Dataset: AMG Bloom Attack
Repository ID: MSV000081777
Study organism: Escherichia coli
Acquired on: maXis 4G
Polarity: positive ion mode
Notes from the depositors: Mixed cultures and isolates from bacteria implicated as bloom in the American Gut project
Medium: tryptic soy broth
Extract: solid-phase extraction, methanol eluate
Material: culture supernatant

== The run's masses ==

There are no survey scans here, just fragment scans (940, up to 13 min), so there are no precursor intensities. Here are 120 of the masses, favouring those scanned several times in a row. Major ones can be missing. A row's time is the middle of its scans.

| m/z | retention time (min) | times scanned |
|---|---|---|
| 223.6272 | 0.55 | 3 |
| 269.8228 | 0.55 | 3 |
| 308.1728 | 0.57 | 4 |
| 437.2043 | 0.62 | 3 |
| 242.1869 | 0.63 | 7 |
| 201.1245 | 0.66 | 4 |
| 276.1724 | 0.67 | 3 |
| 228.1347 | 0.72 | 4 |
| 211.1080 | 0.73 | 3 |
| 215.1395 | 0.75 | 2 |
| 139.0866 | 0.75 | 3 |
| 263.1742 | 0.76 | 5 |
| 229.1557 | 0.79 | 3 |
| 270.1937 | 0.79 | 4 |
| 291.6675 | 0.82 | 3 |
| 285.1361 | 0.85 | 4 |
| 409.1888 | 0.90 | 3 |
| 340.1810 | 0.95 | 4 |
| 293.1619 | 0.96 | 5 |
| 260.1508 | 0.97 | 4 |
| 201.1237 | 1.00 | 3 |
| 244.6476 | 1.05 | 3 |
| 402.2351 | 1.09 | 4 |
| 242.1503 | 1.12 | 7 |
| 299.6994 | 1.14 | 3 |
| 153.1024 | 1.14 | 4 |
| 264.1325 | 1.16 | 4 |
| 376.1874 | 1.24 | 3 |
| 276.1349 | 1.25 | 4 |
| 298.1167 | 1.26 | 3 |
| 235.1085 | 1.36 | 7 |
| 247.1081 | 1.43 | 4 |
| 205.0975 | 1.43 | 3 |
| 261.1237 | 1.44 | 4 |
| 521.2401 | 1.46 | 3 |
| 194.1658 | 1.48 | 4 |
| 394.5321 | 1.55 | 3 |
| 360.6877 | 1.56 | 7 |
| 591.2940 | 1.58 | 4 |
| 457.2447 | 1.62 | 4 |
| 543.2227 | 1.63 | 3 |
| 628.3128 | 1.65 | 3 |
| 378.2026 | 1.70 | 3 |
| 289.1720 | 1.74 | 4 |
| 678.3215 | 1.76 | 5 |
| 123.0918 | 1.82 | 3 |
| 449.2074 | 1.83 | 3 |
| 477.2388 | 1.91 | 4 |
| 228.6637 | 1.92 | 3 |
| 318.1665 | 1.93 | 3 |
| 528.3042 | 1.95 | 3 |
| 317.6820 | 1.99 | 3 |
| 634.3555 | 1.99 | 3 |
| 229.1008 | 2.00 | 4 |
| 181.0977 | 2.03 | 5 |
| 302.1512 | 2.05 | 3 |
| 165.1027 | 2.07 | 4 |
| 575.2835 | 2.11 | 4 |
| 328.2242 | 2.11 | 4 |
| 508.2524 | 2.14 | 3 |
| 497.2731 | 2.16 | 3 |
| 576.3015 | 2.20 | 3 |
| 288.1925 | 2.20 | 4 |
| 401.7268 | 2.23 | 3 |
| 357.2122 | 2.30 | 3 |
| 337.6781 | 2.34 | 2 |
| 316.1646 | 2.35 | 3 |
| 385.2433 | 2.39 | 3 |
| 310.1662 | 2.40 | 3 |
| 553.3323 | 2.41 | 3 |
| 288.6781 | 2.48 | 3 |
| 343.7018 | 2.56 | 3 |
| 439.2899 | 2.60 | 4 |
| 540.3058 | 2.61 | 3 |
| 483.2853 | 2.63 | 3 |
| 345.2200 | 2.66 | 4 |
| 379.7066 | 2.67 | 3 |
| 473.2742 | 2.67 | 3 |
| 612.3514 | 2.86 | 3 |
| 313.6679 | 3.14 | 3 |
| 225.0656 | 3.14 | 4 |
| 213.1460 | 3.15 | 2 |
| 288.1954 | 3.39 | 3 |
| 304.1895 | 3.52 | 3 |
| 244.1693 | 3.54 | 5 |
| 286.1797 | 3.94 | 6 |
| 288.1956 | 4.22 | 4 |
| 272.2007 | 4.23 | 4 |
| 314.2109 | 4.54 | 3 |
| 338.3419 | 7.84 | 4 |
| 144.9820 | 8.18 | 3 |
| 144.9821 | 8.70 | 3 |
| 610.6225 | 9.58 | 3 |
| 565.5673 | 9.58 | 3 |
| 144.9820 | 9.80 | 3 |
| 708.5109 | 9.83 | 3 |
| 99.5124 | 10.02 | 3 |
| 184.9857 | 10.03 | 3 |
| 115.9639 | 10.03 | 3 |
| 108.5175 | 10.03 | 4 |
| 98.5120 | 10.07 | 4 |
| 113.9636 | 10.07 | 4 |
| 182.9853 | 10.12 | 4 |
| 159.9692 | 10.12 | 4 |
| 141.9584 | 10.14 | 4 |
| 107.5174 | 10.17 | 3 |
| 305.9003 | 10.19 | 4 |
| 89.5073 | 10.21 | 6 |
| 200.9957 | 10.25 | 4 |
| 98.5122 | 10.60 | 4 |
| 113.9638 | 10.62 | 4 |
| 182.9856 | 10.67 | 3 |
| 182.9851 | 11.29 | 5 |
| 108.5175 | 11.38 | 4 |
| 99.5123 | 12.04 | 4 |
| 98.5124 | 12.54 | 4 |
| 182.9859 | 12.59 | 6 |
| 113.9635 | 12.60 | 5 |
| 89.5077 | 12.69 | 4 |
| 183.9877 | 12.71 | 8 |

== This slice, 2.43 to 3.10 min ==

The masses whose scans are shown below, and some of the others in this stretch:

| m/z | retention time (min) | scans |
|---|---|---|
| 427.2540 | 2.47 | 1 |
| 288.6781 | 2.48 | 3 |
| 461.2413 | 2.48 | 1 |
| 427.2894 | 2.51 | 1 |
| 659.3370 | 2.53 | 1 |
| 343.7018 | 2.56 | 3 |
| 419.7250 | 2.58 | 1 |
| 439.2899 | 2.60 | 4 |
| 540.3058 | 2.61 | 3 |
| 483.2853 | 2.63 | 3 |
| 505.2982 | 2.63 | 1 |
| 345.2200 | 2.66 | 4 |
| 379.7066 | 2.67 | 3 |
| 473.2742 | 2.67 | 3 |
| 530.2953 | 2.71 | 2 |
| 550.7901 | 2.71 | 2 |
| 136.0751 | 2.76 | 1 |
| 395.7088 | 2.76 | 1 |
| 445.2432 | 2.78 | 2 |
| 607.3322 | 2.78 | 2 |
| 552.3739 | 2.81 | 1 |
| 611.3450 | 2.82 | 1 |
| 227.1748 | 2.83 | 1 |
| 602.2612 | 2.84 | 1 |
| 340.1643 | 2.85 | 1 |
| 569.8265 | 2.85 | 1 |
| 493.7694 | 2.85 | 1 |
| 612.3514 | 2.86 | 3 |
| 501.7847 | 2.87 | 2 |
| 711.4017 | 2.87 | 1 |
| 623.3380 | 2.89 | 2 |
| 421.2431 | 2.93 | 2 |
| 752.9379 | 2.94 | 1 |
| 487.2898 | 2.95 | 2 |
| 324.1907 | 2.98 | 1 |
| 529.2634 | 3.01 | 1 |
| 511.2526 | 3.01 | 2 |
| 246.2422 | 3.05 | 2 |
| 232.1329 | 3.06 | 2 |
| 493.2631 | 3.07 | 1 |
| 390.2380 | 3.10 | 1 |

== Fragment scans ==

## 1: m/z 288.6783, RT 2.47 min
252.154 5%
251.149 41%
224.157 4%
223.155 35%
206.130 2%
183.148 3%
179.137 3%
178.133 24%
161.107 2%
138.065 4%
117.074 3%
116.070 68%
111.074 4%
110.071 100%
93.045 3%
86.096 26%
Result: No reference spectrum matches. No formula scored well. Low-mass fragments fit 86.096 C5H12N+.

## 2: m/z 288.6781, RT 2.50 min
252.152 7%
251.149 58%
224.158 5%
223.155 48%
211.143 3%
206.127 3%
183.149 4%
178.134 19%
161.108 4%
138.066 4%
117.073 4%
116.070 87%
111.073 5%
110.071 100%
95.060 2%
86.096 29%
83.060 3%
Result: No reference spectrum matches. No formula scored well. Low-mass fragments fit 86.096 C5H12N+.

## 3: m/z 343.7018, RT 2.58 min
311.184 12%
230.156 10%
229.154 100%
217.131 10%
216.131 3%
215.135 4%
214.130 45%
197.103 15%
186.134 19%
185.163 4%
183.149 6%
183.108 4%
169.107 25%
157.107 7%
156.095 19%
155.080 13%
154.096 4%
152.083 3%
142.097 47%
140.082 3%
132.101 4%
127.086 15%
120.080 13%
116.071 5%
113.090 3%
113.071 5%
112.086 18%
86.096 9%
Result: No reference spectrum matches. No formula scored well. Low-mass fragments fit 116.071 C5H10NO2+, 113.071 C5H9N2O+, 86.096 C5H12N+.

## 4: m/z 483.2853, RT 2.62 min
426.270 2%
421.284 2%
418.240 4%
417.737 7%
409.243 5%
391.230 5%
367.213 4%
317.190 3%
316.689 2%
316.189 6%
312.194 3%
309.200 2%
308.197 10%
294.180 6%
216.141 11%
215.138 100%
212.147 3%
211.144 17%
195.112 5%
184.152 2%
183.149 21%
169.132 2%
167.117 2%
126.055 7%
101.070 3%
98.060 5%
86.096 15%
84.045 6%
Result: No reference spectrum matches. No formula scored well. Low-mass fragments fit 86.096 C5H12N+, 84.045 C4H6NO+.

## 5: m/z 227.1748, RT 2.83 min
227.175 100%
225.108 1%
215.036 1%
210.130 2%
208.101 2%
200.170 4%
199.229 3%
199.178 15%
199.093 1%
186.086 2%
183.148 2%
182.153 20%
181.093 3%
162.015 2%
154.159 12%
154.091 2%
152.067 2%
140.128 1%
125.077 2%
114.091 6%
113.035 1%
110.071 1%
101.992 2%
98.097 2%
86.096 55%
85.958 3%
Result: Ion C12H23N2O2+, likely [M+H]+ of C12H22N2O2; structure open. This scan alone may not settle the call. Confidence 0.71.
Possible structures for C12H22N2O2 [M+H]+ (probability): Cyclo(L-leucyl-leucyl), CC(C)CC1NC(=O)C(CC(C)C)NC1=O (40%) | Cyclo-(Leu-Ile), CCC(C)C1N=C(O)C(CC(C)C)N=C1O (9%) | cyclo(L-isoleucyl-isoleucyl), CCC(C)C1NC(=O)C(C(C)CC)NC1=O (5%) | other (46%)
Annotated peaks: 227.175 C12H23N2O2+ (precursor) | 182.153 C11H20NO+ loss of CH3NO | 154.159 C10H20N+ loss of C2H3NO2 | 114.091 C6H12NO+ | 98.097 C6H12N+ | 86.096 C5H12N+

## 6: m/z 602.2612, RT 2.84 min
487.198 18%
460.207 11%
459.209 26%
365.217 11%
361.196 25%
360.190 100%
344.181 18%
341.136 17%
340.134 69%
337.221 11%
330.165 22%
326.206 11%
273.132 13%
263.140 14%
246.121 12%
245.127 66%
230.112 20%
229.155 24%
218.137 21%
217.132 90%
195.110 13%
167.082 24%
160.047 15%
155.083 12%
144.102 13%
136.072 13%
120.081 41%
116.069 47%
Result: Ion C29H40N5O7S+, likely [M+H]+ of C29H39N5O7S; structure open. Confidence 0.91. Likely class: Polypeptides. This scan alone may not settle the call.
Possible structures for C29H39N5O7S [M+H]+ (probability): CSCCC(NC(=O)C1CCC(=O)N1)C(=O)N1CCCC1C(=O)NC(Cc1ccccc1)C(=O)N1CCCC1C(=O)O (in silico) (19%) | other (81%)
Annotated peaks: 245.127 C14H17N2O2+ | 230.112 C9H16N3O4+ | 229.155 C11H21N2O3+ | 217.132 C13H17N2O+ | 167.082 C8H11N2O2+ | 144.102 C7H14NO2+ | 136.072 C3H10N3O3+ | 120.081 C8H10N+

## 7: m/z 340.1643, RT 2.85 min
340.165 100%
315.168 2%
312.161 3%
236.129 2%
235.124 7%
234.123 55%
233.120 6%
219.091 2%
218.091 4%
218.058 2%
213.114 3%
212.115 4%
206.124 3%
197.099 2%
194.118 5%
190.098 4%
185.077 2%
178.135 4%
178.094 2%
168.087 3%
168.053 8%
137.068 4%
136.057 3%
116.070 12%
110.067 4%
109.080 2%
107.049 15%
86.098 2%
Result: Tentative composition C19H22N3O3+. Confidence 0.55.
Annotated peaks: 340.165 C19H22N3O3+ (precursor) | 234.123 C12H16N3O2+ | 218.091 C11H12N3O2+ | 194.118 C11H16NO2+ | 190.098 C10H12N3O+ | 116.070 C5H10NO2+ | 107.049 C7H7O+ | 86.098 C5H12N+

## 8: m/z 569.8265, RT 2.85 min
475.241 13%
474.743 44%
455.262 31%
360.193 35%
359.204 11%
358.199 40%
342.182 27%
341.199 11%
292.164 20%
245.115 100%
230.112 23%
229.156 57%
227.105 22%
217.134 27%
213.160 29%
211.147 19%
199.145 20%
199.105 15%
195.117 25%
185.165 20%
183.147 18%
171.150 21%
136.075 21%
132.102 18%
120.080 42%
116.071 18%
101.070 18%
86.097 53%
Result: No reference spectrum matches. No formula scored well. Low-mass fragments fit 171.150 C9H19N2O+, 116.071 C5H10NO2+, 101.070 C4H9N2O+, 86.097 C5H12N+.

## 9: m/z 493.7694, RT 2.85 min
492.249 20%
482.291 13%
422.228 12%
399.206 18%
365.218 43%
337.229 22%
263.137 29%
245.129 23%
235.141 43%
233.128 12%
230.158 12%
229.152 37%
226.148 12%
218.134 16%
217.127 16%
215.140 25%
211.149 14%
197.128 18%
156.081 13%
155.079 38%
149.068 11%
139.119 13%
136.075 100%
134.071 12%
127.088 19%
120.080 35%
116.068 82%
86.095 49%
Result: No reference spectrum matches. No formula scored well. Low-mass fragments fit 127.088 C6H11N2O+, 86.095 C5H12N+.

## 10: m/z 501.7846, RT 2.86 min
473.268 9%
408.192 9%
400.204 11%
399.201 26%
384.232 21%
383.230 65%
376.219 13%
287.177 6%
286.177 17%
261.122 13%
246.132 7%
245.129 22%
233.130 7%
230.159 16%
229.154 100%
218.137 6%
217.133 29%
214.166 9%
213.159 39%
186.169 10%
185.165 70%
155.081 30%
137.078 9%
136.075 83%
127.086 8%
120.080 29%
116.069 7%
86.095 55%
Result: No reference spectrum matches. No formula scored well. Low-mass fragments fit 116.069 C5H10NO2+, 86.095 C5H12N+.

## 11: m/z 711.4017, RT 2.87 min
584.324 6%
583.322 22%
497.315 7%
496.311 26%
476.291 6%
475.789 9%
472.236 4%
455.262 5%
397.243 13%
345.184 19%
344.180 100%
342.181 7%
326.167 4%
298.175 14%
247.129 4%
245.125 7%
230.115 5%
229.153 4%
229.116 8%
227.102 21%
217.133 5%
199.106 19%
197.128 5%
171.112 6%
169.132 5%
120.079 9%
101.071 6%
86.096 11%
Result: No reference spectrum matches. No formula scored well. Low-mass fragments fit 101.071 C4H9N2O+, 86.096 C5H12N+.

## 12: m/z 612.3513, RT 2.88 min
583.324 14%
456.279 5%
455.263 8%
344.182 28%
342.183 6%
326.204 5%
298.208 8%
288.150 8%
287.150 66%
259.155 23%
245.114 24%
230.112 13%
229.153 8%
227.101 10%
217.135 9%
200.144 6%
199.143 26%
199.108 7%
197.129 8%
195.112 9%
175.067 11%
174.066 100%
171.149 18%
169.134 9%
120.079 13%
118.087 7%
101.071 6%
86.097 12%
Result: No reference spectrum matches. No formula scored well. Low-mass fragments fit 118.087 C5H12NO2+, 101.071 C4H9N2O+, 86.097 C5H12N+.

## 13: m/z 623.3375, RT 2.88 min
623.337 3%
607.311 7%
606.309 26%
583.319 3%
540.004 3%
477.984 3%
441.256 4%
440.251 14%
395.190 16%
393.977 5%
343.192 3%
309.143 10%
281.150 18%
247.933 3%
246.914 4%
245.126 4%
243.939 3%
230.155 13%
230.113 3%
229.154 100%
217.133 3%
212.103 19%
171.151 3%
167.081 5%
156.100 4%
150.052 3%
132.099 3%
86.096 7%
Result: Ion C29H47N6O9+, likely [M+H]+ of C29H46N6O9; structure open. Confidence 0.78.
Annotated peaks: 623.337 C29H47N6O9+ (precursor) | 606.309 C29H44N5O9+ loss of NH3 | 229.154 C11H21N2O3+ | 212.103 C9H14N3O3+ | 167.081 C8H11N2O2+ | 86.096 C5H12N+

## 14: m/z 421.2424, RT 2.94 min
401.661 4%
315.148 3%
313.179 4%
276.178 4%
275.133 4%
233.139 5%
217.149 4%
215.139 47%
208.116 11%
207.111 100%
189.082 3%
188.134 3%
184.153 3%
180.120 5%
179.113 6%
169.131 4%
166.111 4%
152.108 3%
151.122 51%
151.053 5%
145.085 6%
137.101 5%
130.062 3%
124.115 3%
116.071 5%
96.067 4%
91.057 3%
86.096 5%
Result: Ion C21H33N4O5+, likely [M+H]+ of C21H32N4O5; structure open. Confidence 0.79. Likely class: Carboxylic acids and derivatives.
Annotated peaks: 275.133 C10H19N4O5+ | 215.139 C10H19N2O3+ | 207.111 C11H15N2O2+ | 179.113 C5H15N4O3+ | 151.122 C9H15N2+ | 151.053 C12H7+ | 145.085 C7H13O3+ | 116.071 C5H10NO2+ | 86.096 C5H12N+

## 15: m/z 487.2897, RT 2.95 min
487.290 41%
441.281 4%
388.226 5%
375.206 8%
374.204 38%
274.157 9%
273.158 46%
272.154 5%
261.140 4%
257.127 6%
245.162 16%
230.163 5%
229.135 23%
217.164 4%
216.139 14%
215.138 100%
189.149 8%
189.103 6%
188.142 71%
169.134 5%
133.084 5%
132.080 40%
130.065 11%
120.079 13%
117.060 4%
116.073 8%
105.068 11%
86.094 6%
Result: Ion C26H39N4O5+, likely [M+H]+ of C26H38N4O5; structure open. Confidence 0.76.
Annotated peaks: 487.290 C26H39N4O5+ (precursor) | 441.281 C25H37N4O3+ loss of CH2O2 | 374.204 C20H28N3O4+ | 274.157 C15H20N3O2+ | 257.127 C15H17N2O2+ | 230.163 C14H20N3+ | 229.135 C14H17N2O+ | 215.138 C10H19N2O3+ | 189.149 C10H21O3+ | 189.103 C11H13N2O+ | 188.142 C13H18N+ | 169.134 C9H17N2O+ | 132.080 C9H10N+ | 130.065 C9H8N+ | 120.079 C8H10N+ | 105.068 C8H9+

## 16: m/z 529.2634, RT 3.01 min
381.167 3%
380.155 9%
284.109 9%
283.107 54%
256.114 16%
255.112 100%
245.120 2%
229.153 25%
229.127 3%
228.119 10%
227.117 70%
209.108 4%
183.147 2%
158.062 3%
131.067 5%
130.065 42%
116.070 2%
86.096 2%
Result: Tentative composition C27H37N4O7+. Another ion of the same compound would help confirm this. Confidence 0.77.
Annotated peaks: 283.107 C16H15N2O3+ | 255.112 C15H15N2O2+ | 229.153 C11H21N2O3+ | 227.117 C14H15N2O+ | 130.065 C9H8N+

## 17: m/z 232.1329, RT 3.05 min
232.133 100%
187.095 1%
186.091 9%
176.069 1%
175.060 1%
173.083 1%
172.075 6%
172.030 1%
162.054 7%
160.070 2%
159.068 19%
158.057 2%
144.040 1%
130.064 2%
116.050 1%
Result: [M+H]+ of C14H17NO2; best candidate, uncertain: 1-hydroxy-2-pentylquinolin-4-one, CCCCCc1cc(=O)c2ccccc2n1O. Confidence 0.59. Likely class: Quinolines and derivatives.
Possible structures for C14H17NO2 [M+H]+ (probability): 1-hydroxy-2-pentylquinolin-4-one, CCCCCc1cc(=O)c2ccccc2n1O (59%) | other (41%)
Annotated peaks: 232.133 C14H18NO2+ (precursor) | 186.091 C12H12NO+ loss of C2H6O | 176.069 C10H10NO2+ loss of C4H8 | 172.075 C11H10NO+ loss of C3H8O | 162.054 C9H8NO2+ loss of C5H10 | 130.064 C9H8N+

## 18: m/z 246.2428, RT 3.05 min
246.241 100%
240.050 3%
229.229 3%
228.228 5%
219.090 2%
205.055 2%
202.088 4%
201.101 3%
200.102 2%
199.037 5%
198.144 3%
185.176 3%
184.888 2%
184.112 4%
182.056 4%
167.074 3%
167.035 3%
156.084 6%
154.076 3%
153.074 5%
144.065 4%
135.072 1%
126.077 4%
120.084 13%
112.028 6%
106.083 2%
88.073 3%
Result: Composition C14H32NO2+; not identified further. This scan alone may not settle the call.

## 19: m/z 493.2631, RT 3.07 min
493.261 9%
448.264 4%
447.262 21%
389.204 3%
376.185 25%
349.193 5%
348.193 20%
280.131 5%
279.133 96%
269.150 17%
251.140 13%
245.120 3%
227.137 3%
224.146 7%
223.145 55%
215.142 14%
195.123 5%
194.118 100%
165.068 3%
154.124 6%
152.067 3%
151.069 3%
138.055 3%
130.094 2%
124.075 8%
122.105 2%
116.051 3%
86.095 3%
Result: Ion C24H37N4O7+, likely [M+H]+ of C24H36N4O7; structure open. Confidence 0.86.
Annotated peaks: 493.261 C24H37N4O7+ (precursor) | 447.262 C23H35N4O5+ loss of CH2O2 | 376.185 C19H26N3O5+ | 280.131 C13H18N3O4+ | 279.133 C14H19N2O4+ | 251.140 C13H19N2O3+ | 223.145 C12H19N2O2+ | 215.142 C15H19O+ | 194.118 C11H16NO2+ | 154.124 C9H16NO+ | 124.075 C7H10NO+

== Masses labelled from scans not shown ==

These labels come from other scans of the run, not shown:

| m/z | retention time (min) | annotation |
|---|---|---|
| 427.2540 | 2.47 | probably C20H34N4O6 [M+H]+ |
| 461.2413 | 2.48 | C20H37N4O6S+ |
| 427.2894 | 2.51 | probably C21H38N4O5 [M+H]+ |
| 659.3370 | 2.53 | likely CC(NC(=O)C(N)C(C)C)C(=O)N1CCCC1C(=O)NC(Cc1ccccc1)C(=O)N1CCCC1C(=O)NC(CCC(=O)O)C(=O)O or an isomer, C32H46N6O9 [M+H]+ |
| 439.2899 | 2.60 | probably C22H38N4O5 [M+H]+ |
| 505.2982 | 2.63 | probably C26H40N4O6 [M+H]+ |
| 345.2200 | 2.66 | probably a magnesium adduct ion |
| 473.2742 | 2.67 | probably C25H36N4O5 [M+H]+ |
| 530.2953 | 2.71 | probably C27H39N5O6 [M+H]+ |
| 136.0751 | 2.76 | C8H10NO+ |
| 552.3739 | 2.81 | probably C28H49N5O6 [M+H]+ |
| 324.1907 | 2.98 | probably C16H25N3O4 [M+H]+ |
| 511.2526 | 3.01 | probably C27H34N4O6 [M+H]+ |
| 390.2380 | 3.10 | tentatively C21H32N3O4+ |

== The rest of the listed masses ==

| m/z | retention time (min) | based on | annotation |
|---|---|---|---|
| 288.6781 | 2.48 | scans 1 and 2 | unknown |
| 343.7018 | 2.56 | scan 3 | unknown |
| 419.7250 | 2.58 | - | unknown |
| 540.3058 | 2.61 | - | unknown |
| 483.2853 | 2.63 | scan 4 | unknown |
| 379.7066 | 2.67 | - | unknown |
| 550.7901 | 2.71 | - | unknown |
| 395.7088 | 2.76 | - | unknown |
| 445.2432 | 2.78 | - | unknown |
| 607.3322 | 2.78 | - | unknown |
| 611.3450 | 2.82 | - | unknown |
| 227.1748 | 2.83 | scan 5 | probably C12H22N2O2 [M+H]+ |
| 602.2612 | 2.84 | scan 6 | probably C29H39N5O7S [M+H]+ |
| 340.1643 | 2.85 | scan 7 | tentatively C19H22N3O3+ |
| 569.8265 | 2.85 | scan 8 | unknown |
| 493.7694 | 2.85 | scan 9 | unknown |
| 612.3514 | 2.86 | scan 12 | unknown |
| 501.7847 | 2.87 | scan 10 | unknown |
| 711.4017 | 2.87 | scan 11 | unknown |
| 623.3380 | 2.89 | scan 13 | probably C29H46N6O9 [M+H]+ |
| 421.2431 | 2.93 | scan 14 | probably C21H32N4O5 [M+H]+ |
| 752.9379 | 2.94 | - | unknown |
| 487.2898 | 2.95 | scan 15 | probably C26H38N4O5 [M+H]+ |
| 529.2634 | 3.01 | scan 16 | tentatively C27H37N4O7+ |
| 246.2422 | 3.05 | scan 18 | probably C14H32NO2+ |
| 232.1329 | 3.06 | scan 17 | tentatively 1-hydroxy-2-pentylquinolin-4-one, C14H17NO2 [M+H]+ |
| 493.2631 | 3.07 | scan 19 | probably C24H36N4O7 [M+H]+ |